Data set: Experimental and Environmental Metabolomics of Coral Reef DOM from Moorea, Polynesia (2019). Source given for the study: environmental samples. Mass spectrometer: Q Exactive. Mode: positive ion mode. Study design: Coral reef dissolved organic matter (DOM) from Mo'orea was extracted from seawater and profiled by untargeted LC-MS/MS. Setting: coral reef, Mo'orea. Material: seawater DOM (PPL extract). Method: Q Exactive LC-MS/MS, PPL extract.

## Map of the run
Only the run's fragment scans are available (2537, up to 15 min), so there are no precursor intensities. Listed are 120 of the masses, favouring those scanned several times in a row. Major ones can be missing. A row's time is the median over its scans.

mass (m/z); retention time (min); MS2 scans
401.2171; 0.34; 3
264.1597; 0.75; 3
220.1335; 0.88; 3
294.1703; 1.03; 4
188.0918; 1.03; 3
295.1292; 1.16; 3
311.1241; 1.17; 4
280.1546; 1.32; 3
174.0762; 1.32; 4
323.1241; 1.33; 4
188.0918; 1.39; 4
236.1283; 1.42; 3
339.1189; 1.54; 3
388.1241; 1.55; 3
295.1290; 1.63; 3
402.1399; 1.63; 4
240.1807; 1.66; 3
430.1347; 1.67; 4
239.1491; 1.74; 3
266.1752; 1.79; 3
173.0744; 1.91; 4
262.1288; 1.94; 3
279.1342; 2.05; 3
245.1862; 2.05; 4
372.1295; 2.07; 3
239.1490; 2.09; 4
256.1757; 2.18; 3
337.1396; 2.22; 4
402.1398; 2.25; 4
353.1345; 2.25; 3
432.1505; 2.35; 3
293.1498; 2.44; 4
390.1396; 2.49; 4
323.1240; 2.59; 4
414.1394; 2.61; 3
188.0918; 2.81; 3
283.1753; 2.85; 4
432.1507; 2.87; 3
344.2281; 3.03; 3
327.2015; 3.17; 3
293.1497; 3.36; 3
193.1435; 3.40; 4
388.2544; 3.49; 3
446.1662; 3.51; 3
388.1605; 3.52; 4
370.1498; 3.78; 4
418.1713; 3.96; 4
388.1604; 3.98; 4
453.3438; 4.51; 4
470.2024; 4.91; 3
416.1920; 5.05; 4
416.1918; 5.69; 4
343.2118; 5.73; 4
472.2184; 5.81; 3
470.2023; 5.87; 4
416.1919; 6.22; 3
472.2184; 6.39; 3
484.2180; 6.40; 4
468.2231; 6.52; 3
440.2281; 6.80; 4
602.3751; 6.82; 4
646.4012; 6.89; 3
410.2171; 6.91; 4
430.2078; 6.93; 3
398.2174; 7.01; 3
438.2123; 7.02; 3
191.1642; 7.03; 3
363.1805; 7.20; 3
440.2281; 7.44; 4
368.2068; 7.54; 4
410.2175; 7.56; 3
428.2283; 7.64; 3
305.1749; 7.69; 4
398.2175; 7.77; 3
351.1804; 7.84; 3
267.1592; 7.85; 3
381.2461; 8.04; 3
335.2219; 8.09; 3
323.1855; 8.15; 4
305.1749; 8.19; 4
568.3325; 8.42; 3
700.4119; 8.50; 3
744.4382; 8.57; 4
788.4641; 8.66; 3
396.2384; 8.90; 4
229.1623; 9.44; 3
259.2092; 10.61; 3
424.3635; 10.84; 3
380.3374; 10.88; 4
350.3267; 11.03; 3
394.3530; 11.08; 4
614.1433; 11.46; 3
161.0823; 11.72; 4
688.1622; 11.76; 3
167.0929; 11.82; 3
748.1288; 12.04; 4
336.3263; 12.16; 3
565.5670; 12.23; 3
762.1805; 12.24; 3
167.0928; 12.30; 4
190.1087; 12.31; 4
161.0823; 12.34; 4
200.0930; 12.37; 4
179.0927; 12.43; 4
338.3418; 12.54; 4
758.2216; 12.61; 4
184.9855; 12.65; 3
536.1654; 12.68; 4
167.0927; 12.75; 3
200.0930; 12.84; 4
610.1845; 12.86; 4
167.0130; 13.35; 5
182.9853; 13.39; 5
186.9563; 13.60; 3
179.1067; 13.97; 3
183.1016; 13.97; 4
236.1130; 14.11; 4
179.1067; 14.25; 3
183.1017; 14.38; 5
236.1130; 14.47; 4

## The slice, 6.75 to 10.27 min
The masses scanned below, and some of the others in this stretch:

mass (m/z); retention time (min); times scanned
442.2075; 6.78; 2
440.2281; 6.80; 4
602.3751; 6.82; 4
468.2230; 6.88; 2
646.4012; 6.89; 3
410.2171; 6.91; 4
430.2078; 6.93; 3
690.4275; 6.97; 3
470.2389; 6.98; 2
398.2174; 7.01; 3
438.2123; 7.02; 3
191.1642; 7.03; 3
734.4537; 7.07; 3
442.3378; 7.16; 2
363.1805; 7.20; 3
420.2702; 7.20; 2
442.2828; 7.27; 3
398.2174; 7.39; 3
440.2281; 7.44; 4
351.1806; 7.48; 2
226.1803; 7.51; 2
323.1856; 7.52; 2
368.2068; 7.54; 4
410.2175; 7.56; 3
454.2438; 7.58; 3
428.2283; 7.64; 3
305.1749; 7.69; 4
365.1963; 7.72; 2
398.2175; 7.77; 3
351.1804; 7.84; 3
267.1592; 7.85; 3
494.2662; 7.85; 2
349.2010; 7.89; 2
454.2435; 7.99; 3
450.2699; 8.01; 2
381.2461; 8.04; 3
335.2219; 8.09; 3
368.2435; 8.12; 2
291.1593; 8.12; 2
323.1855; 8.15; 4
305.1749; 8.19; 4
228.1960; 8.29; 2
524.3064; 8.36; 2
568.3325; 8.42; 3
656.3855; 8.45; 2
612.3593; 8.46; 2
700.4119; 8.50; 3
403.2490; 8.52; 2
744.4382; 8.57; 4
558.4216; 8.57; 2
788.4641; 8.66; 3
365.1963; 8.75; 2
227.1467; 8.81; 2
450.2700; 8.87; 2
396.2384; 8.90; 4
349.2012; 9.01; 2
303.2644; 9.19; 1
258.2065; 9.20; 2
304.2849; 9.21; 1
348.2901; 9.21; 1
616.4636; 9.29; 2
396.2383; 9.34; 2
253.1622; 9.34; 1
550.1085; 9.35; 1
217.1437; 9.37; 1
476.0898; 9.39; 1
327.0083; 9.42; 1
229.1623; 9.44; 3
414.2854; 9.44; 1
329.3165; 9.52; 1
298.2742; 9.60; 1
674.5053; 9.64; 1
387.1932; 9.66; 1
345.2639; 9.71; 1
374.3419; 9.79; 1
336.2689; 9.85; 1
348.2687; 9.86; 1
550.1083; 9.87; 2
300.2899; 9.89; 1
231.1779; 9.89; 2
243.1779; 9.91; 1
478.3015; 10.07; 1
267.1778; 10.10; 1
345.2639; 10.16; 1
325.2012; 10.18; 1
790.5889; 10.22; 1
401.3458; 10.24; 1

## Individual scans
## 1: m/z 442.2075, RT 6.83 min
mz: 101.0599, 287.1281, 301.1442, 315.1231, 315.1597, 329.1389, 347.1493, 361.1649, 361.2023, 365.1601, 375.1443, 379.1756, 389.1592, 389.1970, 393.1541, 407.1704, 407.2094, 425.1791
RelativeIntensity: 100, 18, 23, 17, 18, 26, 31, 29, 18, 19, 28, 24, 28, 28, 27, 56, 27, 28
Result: Likely formula C21H28O9 ([M+NH4]+, ion C21H32NO9+).
Peak formulas, by exact mass:
101.0599 C5H9O2+
301.1442 C18H21O4+
315.1231 C18H19O5+
315.1597 C19H23O4+
329.1389 C19H21O5+
347.1493 C19H23O6+
361.1649 C20H25O6+
365.1601 C19H25O7+ loss of C2H7NO2
375.1443 C20H23O7+
379.1756 C20H27O7+ loss of CH5NO2
389.1592 C21H25O7+ loss of 2 H2O + NH3
393.1541 C20H25O8+
407.1704 C21H27O8+ loss of H2O + NH3

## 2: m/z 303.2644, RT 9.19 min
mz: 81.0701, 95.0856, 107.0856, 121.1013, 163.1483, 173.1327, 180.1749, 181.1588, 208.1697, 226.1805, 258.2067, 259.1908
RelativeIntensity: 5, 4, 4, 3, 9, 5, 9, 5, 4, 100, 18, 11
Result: Tentative composition C16H35N2O3+.
Peak formulas, by exact mass:
81.0701 C6H9+
95.0856 C7H11+
107.0856 C8H11+
163.1483 C12H19+
208.1697 C13H22NO+
226.1805 C13H24NO2+
258.2067 C14H28NO3+ loss of C2H7N

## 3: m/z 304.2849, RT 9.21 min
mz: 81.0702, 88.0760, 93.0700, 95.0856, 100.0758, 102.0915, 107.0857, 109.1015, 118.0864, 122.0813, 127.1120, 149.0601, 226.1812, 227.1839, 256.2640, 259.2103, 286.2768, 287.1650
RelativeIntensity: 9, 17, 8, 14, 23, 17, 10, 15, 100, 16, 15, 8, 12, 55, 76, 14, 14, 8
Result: By mass alone: 122.0813 C4H12NO3+, 118.0864 C5H12NO2+, 102.0915 C5H12NO+, 100.0758 C5H10NO+, 95.0856 C7H11+, 93.0700 C7H9+, 88.0760 C4H10NO+, 81.0702 C6H9+.

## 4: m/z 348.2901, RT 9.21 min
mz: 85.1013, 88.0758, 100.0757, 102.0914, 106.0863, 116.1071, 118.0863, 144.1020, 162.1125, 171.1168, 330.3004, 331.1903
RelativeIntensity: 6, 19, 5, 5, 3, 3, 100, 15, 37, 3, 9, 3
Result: Tentative composition C22H38NO2+. This scan alone may not settle the call.
Peak formulas, by exact mass:
85.1013 C6H13+

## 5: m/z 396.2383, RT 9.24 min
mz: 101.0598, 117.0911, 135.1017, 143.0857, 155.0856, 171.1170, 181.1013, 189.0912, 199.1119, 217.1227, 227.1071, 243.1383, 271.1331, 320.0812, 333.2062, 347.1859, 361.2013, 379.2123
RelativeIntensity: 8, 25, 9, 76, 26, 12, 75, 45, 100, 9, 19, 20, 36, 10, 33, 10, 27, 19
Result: Likely formula C21H30O6 ([M+NH4]+, ion C21H34NO6+).
Peak formulas, by exact mass:
101.0598 C5H9O2+
117.0911 C6H13O2+
135.1017 C6H15O3+
143.0857 C11H11+
155.0856 C12H11+
171.1170 C13H15+
181.1013 C14H13+
189.0912 C12H13O2+
199.1119 C14H15O+
217.1227 C14H17O2+
333.2062 C20H29O4+ loss of CH5NO2
347.1859 C20H27O5+
361.2013 C21H29O5+ loss of H2O + NH3
379.2123 C21H31O6+ loss of NH3

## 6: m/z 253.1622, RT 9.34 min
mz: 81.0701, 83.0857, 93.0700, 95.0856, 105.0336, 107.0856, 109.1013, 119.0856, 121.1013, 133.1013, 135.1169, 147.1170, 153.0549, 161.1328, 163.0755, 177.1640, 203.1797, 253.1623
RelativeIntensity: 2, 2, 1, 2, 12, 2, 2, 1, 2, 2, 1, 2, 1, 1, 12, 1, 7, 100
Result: By mass alone: 161.1328 C12H17+, 147.1170 C11H15+, 135.1169 C10H15+, 133.1013 C10H13+, 121.1013 C9H13+, 119.0856 C9H11+, 109.1013 C8H13+, 107.0856 C8H11+, 95.0856 C7H11+, 93.0700 C7H9+, 83.0857 C6H11+, 81.0701 C6H9+.

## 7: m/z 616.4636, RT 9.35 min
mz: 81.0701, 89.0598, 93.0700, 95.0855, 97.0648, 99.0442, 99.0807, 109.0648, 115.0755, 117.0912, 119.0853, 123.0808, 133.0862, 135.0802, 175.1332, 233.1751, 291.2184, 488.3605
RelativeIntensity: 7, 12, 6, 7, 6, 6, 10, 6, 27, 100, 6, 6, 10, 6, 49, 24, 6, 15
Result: [M+NH4]+ of C30H62O11; best candidate, uncertain: PPG (10), CC(O)COC(C)COC(C)COC(C)COC(C)COC(C)COC(C)COC(C)COC(C)COC(C)CO.
Candidates for C30H62O11 [M+NH4]+, with the chance of each:
PPG (10), CC(O)COC(C)COC(C)COC(C)COC(C)COC(C)COC(C)COC(C)COC(C)COC(C)CO (0.66)
CC(O)COC(C)COC(C)COC(C)COC(C)COCC(C)OCC(C)OCC(C)OCC(C)OCC(C)O (0.07)
other (0.27)
Peak formulas, by exact mass:
81.0701 C6H9+
89.0598 C4H9O2+
93.0700 C7H9+
95.0855 C7H11+
97.0648 C6H9O+
99.0442 C5H7O2+
99.0807 C6H11O+
109.0648 C7H9O+
115.0755 C6H11O2+
117.0912 C6H13O2+
119.0853 C9H11+
123.0808 C8H11O+
133.0862 C6H13O3+
135.0802 C9H11O+
175.1332 C9H19O3+
233.1751 C12H25O4+

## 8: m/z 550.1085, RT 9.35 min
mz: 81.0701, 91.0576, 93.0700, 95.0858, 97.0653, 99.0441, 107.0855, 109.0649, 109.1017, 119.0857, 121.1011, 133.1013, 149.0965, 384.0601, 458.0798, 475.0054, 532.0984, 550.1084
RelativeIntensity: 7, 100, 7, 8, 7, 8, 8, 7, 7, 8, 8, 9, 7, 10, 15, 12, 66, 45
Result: Mass differences fit H2O to 532.0984. Ranked ion formulas (unconfirmed): C17H28NO17S+, score 0.60. Under C17H28NO17S+: fragment formulas: 532.0984 C17H26NO16S+, 458.0798 C11H24NO16S+, 384.0601 C12H18NO11S+, 149.0965 C10H13O+, 133.1013 C10H13+, 121.1011 C9H13+, 119.0857 C9H11+, 109.1017 C8H13+, 109.0649 C7H9O+, 107.0855 C8H11+, 99.0441 C5H7O2+, 97.0653 C6H9O+, 95.0858 C7H11+, 93.0700 C7H9+, 91.0576 C4H11S+, 81.0701 C6H9+.

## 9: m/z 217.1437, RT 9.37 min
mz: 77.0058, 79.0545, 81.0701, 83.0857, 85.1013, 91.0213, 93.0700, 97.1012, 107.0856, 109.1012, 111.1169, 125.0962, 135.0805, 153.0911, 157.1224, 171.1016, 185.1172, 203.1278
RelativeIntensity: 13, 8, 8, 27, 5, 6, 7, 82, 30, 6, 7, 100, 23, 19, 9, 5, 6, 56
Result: Likely Dimethyl azelate, COC(=O)CCCCCCCC(=O)OC (C11H20O4, [M+H]+). Likely class: Fatty Acyls.
Candidates for C11H20O4 [M+H]+, with the chance of each:
Dimethyl azelate, COC(=O)CCCCCCCC(=O)OC (0.71)
10-Methoxy-10-oxodecanoic acid, COC(=O)CCCCCCCCC(=O)O (0.04)
other (0.25)
Peak formulas, by exact mass:
79.0545 C6H7+
81.0701 C6H9+
83.0857 C6H11+
85.1013 C6H13+
93.0700 C7H9+
97.1012 C7H13+
107.0856 C8H11+
109.1012 C8H13+
111.1169 C8H15+
125.0962 C8H13O+ loss of C3H8O3
135.0805 C9H11O+
153.0911 C9H13O2+
157.1224 C9H17O2+ loss of C2H4O2
171.1016 C9H15O3+ loss of C2H6O
185.1172 C10H17O3+ loss of CH4O
203.1278 C10H19O4+ loss of CH2

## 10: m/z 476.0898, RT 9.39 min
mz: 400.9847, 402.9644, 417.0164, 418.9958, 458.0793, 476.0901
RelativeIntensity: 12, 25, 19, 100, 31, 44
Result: Mass differences fit H2O to 458.0793, C3H9N to 417.0164.

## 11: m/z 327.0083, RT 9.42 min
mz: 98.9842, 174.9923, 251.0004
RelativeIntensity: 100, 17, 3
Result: Tentative composition C9H19Cl3O4P+.
Candidates for C9H18Cl3O4P [M+H]+, with the chance of each:
Tris(2-chloropropyl) phosphate, CC(Cl)COP(=O)(OCC(C)Cl)OCC(C)Cl (0.39)
Tris(1-chloro-2-propyl)phosphate, CC(CCl)OP(=O)(OC(C)CCl)OC(C)CCl (0.17)
bis(1-chloropropan-2-yl) 2-chloropropyl phosphate, CC(Cl)COP(=O)(OC(C)CCl)OC(C)CCl (0.06)
1-chloropropan-2-yl bis(2-chloropropyl) phosphate, CC(Cl)COP(=O)(OCC(C)Cl)OC(C)CCl (0.04)
Tris(3-chloropropyl) phosphate, O=P(OCCCCl)(OCCCCl)OCCCCl (0.04)
other (0.30)

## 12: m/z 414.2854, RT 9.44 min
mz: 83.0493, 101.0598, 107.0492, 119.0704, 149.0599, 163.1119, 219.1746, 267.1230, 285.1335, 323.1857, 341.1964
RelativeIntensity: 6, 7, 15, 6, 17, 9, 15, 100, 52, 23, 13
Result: Composition C22H40NO6+; not identified further. Much of the strong signal is not assigned to this ion.

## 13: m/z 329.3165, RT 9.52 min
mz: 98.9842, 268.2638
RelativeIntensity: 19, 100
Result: [M+H]+ of C19H40N2O2; a weak lead is N,N-dimethyl-3-(tetradecanoylamino)propan-1-amine oxide, CCCCCCCCCCCCCC(=O)NCCC[N+](C)(C)[O-] or something close to it.
Peak formulas, by exact mass:
268.2638 C17H34NO+ loss of C2H7NO

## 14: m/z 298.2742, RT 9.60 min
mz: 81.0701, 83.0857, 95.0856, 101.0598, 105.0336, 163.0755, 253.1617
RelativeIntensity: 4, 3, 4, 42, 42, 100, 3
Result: Composition C18H36NO2+; not identified further.

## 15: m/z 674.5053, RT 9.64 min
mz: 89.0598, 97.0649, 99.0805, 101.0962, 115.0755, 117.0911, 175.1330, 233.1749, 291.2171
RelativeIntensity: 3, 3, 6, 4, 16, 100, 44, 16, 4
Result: Likely PPG (11), CC(O)COC(C)COC(C)COC(C)COC(C)COC(C)COC(C)COC(C)COC(C)COC(C)COC(C)CO (C33H68O12, [M+NH4]+). Likely class: Organooxygen compounds.
Candidates for C33H68O12 [M+NH4]+, with the chance of each:
PPG (11), CC(O)COC(C)COC(C)COC(C)COC(C)COC(C)COC(C)COC(C)COC(C)COC(C)COC(C)CO (0.71)
other (0.29)
Peak formulas, by exact mass:
99.0805 C6H11O+
115.0755 C6H11O2+
117.0911 C6H13O2+
175.1330 C9H19O3+
233.1749 C12H25O4+

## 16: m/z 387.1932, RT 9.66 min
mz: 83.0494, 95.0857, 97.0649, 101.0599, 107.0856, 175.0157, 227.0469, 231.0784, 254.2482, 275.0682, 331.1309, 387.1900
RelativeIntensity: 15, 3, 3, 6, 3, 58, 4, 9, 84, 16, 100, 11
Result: Likely formula C21H26N2O5 ([M+H]+, ion C21H27N2O5+). Much of the strong signal is not assigned to this ion.

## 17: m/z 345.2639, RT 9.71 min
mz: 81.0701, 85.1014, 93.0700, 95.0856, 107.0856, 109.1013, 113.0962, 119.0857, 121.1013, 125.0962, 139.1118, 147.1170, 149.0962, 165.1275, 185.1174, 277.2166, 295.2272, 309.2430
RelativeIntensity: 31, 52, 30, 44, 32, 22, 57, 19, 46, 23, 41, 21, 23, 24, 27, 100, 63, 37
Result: A weak lead: FA 18:1;O3 methyl ester, C19H36O5, [M+H]+.
Peak formulas, by exact mass:
81.0701 C6H9+
85.1014 C6H13+
93.0700 C7H9+
95.0856 C7H11+
107.0856 C8H11+
109.1013 C8H13+
113.0962 C7H13O+
119.0857 C9H11+
121.1013 C9H13+
125.0962 C8H13O+
139.1118 C9H15O+
147.1170 C11H15+
149.0962 C10H13O+
165.1275 C11H17O+
185.1174 C10H17O3+
277.2166 C18H29O2+
295.2272 C18H31O3+
309.2430 C19H33O3+ loss of 2 H2O

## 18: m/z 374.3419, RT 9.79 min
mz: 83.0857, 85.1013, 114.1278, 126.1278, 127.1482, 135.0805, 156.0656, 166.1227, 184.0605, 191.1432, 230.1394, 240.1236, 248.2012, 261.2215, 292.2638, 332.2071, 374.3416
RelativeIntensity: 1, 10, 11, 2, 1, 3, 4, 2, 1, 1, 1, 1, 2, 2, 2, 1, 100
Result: Likely formula C25H43NO ([M+H]+, ion C25H44NO+). Likely class: Benzene and substituted derivatives.
Peak formulas, by exact mass:
83.0857 C6H11+
85.1013 C6H13+
114.1278 C7H16N+
126.1278 C8H16N+
127.1482 C9H19+
135.0805 C9H11O+
166.1227 C10H16NO+
191.1432 C13H19O+
248.2012 C16H26NO+
261.2215 C18H29O+
292.2638 C19H34NO+ loss of C6H10
374.3416 precursor

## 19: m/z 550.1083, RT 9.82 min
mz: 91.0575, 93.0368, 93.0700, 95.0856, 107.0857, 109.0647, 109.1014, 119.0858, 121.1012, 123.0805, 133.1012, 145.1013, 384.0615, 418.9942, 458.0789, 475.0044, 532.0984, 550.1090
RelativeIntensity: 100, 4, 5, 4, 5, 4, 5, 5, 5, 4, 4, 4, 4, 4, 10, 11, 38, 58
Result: Mass differences fit H2O to 532.0984. Ranked ion formulas (unconfirmed): C17H28NO17S+, score 0.16.

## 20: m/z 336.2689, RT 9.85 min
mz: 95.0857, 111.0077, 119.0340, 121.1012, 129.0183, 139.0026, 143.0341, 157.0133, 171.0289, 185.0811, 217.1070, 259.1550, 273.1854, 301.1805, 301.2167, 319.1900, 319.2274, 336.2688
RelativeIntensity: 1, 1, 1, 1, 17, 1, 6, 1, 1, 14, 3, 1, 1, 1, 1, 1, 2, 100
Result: By mass alone: 129.0183 C5H5O4+.

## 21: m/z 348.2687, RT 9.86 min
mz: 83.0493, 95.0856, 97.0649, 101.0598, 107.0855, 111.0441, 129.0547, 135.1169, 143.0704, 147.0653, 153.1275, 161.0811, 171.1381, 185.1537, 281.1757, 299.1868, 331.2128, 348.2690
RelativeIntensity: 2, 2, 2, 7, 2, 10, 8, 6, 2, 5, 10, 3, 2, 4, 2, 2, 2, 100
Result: By mass alone: 171.1381 C10H19O2+, 147.0653 C6H11O4+, 143.0704 C7H11O3+, 135.1169 C10H15+, 129.0547 C6H9O3+, 111.0441 C6H7O2+, 107.0855 C8H11+, 101.0598 C5H9O2+, 97.0649 C6H9O+, 95.0856 C7H11+, 83.0493 C5H7O+.

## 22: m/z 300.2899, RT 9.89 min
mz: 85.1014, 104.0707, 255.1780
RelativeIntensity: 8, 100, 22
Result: Ranked ion formulas (unconfirmed): C18H38NO2+, score 0.77. Top candidate: [M+H]+ of C18H37NO2. Under C18H38NO2+: peaks explained: 104.0707 C4H10NO2+, 85.1014 C6H13+.

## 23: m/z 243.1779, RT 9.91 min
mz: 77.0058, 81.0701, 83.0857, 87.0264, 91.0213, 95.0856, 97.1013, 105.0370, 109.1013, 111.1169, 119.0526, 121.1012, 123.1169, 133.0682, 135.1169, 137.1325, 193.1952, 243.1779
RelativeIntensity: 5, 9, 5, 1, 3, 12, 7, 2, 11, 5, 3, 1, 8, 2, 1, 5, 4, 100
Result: Likely formula C14H26OS ([M+H]+, ion C14H27OS+).
Peak formulas, by exact mass:
77.0058 C2H5OS+
81.0701 C6H9+
83.0857 C6H11+
87.0264 C4H7S+
91.0213 C3H7OS+
95.0856 C7H11+
97.1013 C7H13+
105.0370 C4H9OS+
109.1013 C8H13+
111.1169 C8H15+
119.0526 C5H11OS+
121.1012 C9H13+
123.1169 C9H15+
133.0682 C6H13OS+
135.1169 C10H15+
137.1325 C10H17+
193.1952 C14H25+ loss of H2OS
243.1779 precursor

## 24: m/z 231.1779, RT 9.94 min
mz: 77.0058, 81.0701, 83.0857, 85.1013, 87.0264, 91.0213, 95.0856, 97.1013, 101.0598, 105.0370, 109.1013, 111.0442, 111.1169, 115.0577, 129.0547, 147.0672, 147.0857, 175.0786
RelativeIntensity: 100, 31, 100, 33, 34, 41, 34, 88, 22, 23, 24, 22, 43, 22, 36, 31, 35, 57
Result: By mass alone: 111.1169 C8H15+, 97.1013 C7H13+, 85.1013 C6H13+, 83.0857 C6H11+. Ranked ion formulas (unconfirmed): C13H27OS+, score 0.42.

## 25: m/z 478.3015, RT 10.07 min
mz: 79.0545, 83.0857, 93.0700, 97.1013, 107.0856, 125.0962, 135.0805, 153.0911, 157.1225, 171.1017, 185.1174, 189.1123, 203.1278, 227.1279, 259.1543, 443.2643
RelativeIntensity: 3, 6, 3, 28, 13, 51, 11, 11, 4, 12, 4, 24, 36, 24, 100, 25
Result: Tentative composition C23H44NO9+.
Peak formulas, by exact mass:
83.0857 C6H11+
97.1013 C7H13+
107.0856 C8H11+
125.0962 C8H13O+
135.0805 C9H11O+
153.0911 C9H13O2+
171.1017 C9H15O3+
189.1123 C9H17O4+
203.1278 C10H19O4+
227.1279 C12H19O4+
259.1543 C13H23O5+
443.2643 C23H39O8+ loss of H2O + NH3

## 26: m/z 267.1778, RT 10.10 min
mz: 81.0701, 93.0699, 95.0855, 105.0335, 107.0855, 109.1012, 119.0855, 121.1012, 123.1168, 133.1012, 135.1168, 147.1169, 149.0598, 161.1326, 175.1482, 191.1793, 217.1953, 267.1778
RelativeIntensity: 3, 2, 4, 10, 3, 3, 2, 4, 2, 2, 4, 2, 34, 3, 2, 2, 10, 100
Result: Tentative composition C16H27OS+. This scan alone may not settle the call.

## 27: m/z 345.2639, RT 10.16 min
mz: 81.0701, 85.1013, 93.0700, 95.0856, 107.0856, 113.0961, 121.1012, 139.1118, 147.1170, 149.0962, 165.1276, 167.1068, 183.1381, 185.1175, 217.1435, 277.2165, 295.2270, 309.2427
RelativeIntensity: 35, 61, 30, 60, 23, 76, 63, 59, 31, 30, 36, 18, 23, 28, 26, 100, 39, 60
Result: A weak lead: FA 18:1;O3 methyl ester, C19H36O5, [M+H]+.
Peak formulas, by exact mass:
81.0701 C6H9+
85.1013 C6H13+
93.0700 C7H9+
95.0856 C7H11+
107.0856 C8H11+
113.0961 C7H13O+
121.1012 C9H13+
139.1118 C9H15O+
147.1170 C11H15+
149.0962 C10H13O+
165.1276 C11H17O+
167.1068 C10H15O2+
183.1381 C11H19O2+
185.1175 C10H17O3+
217.1435 C11H21O4+
277.2165 C18H29O2+
295.2270 C18H31O3+
309.2427 C19H33O3+ loss of 2 H2O

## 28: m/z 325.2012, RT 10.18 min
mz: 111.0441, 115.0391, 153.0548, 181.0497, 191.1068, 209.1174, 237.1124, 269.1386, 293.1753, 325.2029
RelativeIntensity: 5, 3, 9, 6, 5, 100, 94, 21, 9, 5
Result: Likely formula C18H28O5 ([M+H]+, ion C18H29O5+).
Peak formulas, by exact mass:
111.0441 C6H7O2+
153.0548 C8H9O3+
181.0497 C9H9O4+
191.1068 C12H15O2+
209.1174 C12H17O3+
237.1124 C13H17O4+ loss of C5H12O
269.1386 C14H21O5+ loss of C4H8
293.1753 C17H25O4+ loss of CH4O
325.2029 precursor

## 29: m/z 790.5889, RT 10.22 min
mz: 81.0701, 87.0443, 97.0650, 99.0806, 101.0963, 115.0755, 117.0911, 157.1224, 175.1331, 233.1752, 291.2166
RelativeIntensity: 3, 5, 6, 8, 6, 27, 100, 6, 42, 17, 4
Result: Likely CC(O)COC(C)COC(C)COC(C)COC(C)COC(C)COC(C)COC(C)COC(C)COC(C)COC(C)COC(C)COC(C)CO (C39H80O14, [M+NH4]+). Likely class: Organooxygen compounds.
Candidates for C39H80O14 [M+NH4]+, with the chance of each:
CC(O)COC(C)COC(C)COC(C)COC(C)COC(C)COC(C)COC(C)COC(C)COC(C)COC(C)COC(C)COC(C)CO (0.76)
other (0.24)
Peak formulas, by exact mass:
87.0443 C4H7O2+
97.0650 C6H9O+
99.0806 C6H11O+
101.0963 C6H13O+
115.0755 C6H11O2+
117.0911 C6H13O2+
157.1224 C9H17O2+
175.1331 C9H19O3+
233.1752 C12H25O4+

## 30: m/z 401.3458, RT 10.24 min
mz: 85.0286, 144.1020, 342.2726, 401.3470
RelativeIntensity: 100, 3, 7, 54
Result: Tentative composition C23H46NO4+. The selected precursor is its M+1 isotope peak.

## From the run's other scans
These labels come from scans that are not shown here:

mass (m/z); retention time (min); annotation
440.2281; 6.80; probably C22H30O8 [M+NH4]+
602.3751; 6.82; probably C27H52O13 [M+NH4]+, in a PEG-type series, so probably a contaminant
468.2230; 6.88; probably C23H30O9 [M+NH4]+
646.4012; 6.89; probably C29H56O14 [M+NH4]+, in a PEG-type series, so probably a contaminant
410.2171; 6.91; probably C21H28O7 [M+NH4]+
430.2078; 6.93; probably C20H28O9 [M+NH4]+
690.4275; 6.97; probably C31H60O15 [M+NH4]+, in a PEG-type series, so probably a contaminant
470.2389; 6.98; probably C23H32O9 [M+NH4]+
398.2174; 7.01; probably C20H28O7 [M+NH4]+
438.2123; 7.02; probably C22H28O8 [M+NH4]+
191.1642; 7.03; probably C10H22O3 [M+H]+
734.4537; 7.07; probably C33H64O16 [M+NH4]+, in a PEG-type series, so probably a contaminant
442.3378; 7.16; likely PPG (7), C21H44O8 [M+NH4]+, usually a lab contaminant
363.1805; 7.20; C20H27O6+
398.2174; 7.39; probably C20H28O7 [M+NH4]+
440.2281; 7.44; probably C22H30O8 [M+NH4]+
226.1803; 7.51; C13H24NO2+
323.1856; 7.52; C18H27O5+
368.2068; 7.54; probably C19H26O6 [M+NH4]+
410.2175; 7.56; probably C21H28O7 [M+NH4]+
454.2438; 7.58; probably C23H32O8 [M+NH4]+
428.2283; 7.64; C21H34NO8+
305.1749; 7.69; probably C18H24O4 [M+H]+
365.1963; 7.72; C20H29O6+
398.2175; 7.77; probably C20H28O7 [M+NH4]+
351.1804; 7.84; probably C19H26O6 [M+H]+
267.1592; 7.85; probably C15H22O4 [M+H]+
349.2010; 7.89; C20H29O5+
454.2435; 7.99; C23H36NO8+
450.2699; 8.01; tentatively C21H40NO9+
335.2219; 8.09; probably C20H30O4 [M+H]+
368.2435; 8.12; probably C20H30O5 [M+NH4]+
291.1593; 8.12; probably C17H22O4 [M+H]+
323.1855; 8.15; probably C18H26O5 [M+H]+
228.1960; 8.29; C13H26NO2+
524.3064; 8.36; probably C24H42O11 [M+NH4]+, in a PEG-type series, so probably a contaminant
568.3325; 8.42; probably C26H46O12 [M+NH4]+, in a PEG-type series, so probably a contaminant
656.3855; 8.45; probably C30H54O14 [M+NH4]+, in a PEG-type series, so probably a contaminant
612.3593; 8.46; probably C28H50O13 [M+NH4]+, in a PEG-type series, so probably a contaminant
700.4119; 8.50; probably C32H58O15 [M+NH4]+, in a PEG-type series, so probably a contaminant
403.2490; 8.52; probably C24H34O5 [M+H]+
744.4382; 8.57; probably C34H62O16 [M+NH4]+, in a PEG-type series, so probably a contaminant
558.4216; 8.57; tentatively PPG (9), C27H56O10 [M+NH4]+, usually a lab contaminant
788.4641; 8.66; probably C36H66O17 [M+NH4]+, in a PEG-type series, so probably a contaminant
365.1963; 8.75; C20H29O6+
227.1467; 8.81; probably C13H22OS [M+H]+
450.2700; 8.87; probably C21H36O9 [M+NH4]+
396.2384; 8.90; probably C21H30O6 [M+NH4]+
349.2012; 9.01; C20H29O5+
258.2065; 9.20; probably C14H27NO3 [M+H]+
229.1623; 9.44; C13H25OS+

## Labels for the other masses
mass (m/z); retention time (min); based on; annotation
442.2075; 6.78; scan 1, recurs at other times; probably C21H28O9 [M+NH4]+ (perhaps background, or a peak's tail)
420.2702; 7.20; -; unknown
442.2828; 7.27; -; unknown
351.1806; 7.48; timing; probably [M+H]+ of the molecule that gives 368.2068 (C19H26O6)
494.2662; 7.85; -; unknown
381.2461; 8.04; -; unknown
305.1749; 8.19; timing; probably [M+H-H2O]+ of the molecule that gives 323.1855 (C18H26O5)
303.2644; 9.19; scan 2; tentatively C16H35N2O3+
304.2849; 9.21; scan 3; unknown
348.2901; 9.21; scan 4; tentatively C22H38NO2+
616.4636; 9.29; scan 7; tentatively PPG (10), C30H62O11 [M+NH4]+, usually a lab contaminant
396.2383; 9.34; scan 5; probably C21H30O6 [M+NH4]+
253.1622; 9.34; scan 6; unknown
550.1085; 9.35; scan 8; unknown
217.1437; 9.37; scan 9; likely Dimethyl azelate, C11H20O4 [M+H]+
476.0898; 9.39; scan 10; unknown
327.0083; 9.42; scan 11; tentatively C9H19Cl3O4P+
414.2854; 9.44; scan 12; probably C22H40NO6+ (the spectrum may be mixed)
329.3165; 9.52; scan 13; tentatively N,N-dimethyl-3-(tetradecanoylamino)propan-1-amine oxide or an isomer, C19H40N2O2 [M+H]+, usually a lab contaminant
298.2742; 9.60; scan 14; probably C18H36NO2+
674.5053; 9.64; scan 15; likely PPG (11), C33H68O12 [M+NH4]+, usually a lab contaminant
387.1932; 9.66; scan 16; probably C21H26N2O5 [M+H]+ (the spectrum may be mixed)
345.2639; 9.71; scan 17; tentatively FA 18:1;O3 methyl ester, C19H36O5 [M+H]+
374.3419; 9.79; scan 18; probably C25H43NO [M+H]+
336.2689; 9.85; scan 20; unknown
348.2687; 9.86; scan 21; unknown
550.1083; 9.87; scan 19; unknown
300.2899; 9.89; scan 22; unknown
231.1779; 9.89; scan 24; unknown
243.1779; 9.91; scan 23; probably C14H26OS [M+H]+
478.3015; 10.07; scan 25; tentatively C23H44NO9+
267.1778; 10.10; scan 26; tentatively C16H27OS+
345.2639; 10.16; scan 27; tentatively FA 18:1;O3 methyl ester, C19H36O5 [M+H]+
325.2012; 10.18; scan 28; probably C18H28O5 [M+H]+
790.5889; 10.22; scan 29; likely CC(O)COC(C)COC(C)COC(C)COC(C)COC(C)COC(C)COC(C)COC(C)COC(C)COC(C)COC(C)COC(C)CO, C39H80O14 [M+NH4]+, usually a lab contaminant
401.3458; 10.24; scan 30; perhaps an isotope peak of C23H46NO4+

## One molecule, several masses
- At 7.54 min, 2 masses probably come from one molecule, C19H26O6: 368.2068 [M+NH4]+ and 351.1806 [M+H]+.
- At 8.15 min, 2 masses probably come from one molecule, C18H26O5: 323.1855 [M+H]+ and 305.1749 [M+H-H2O]+.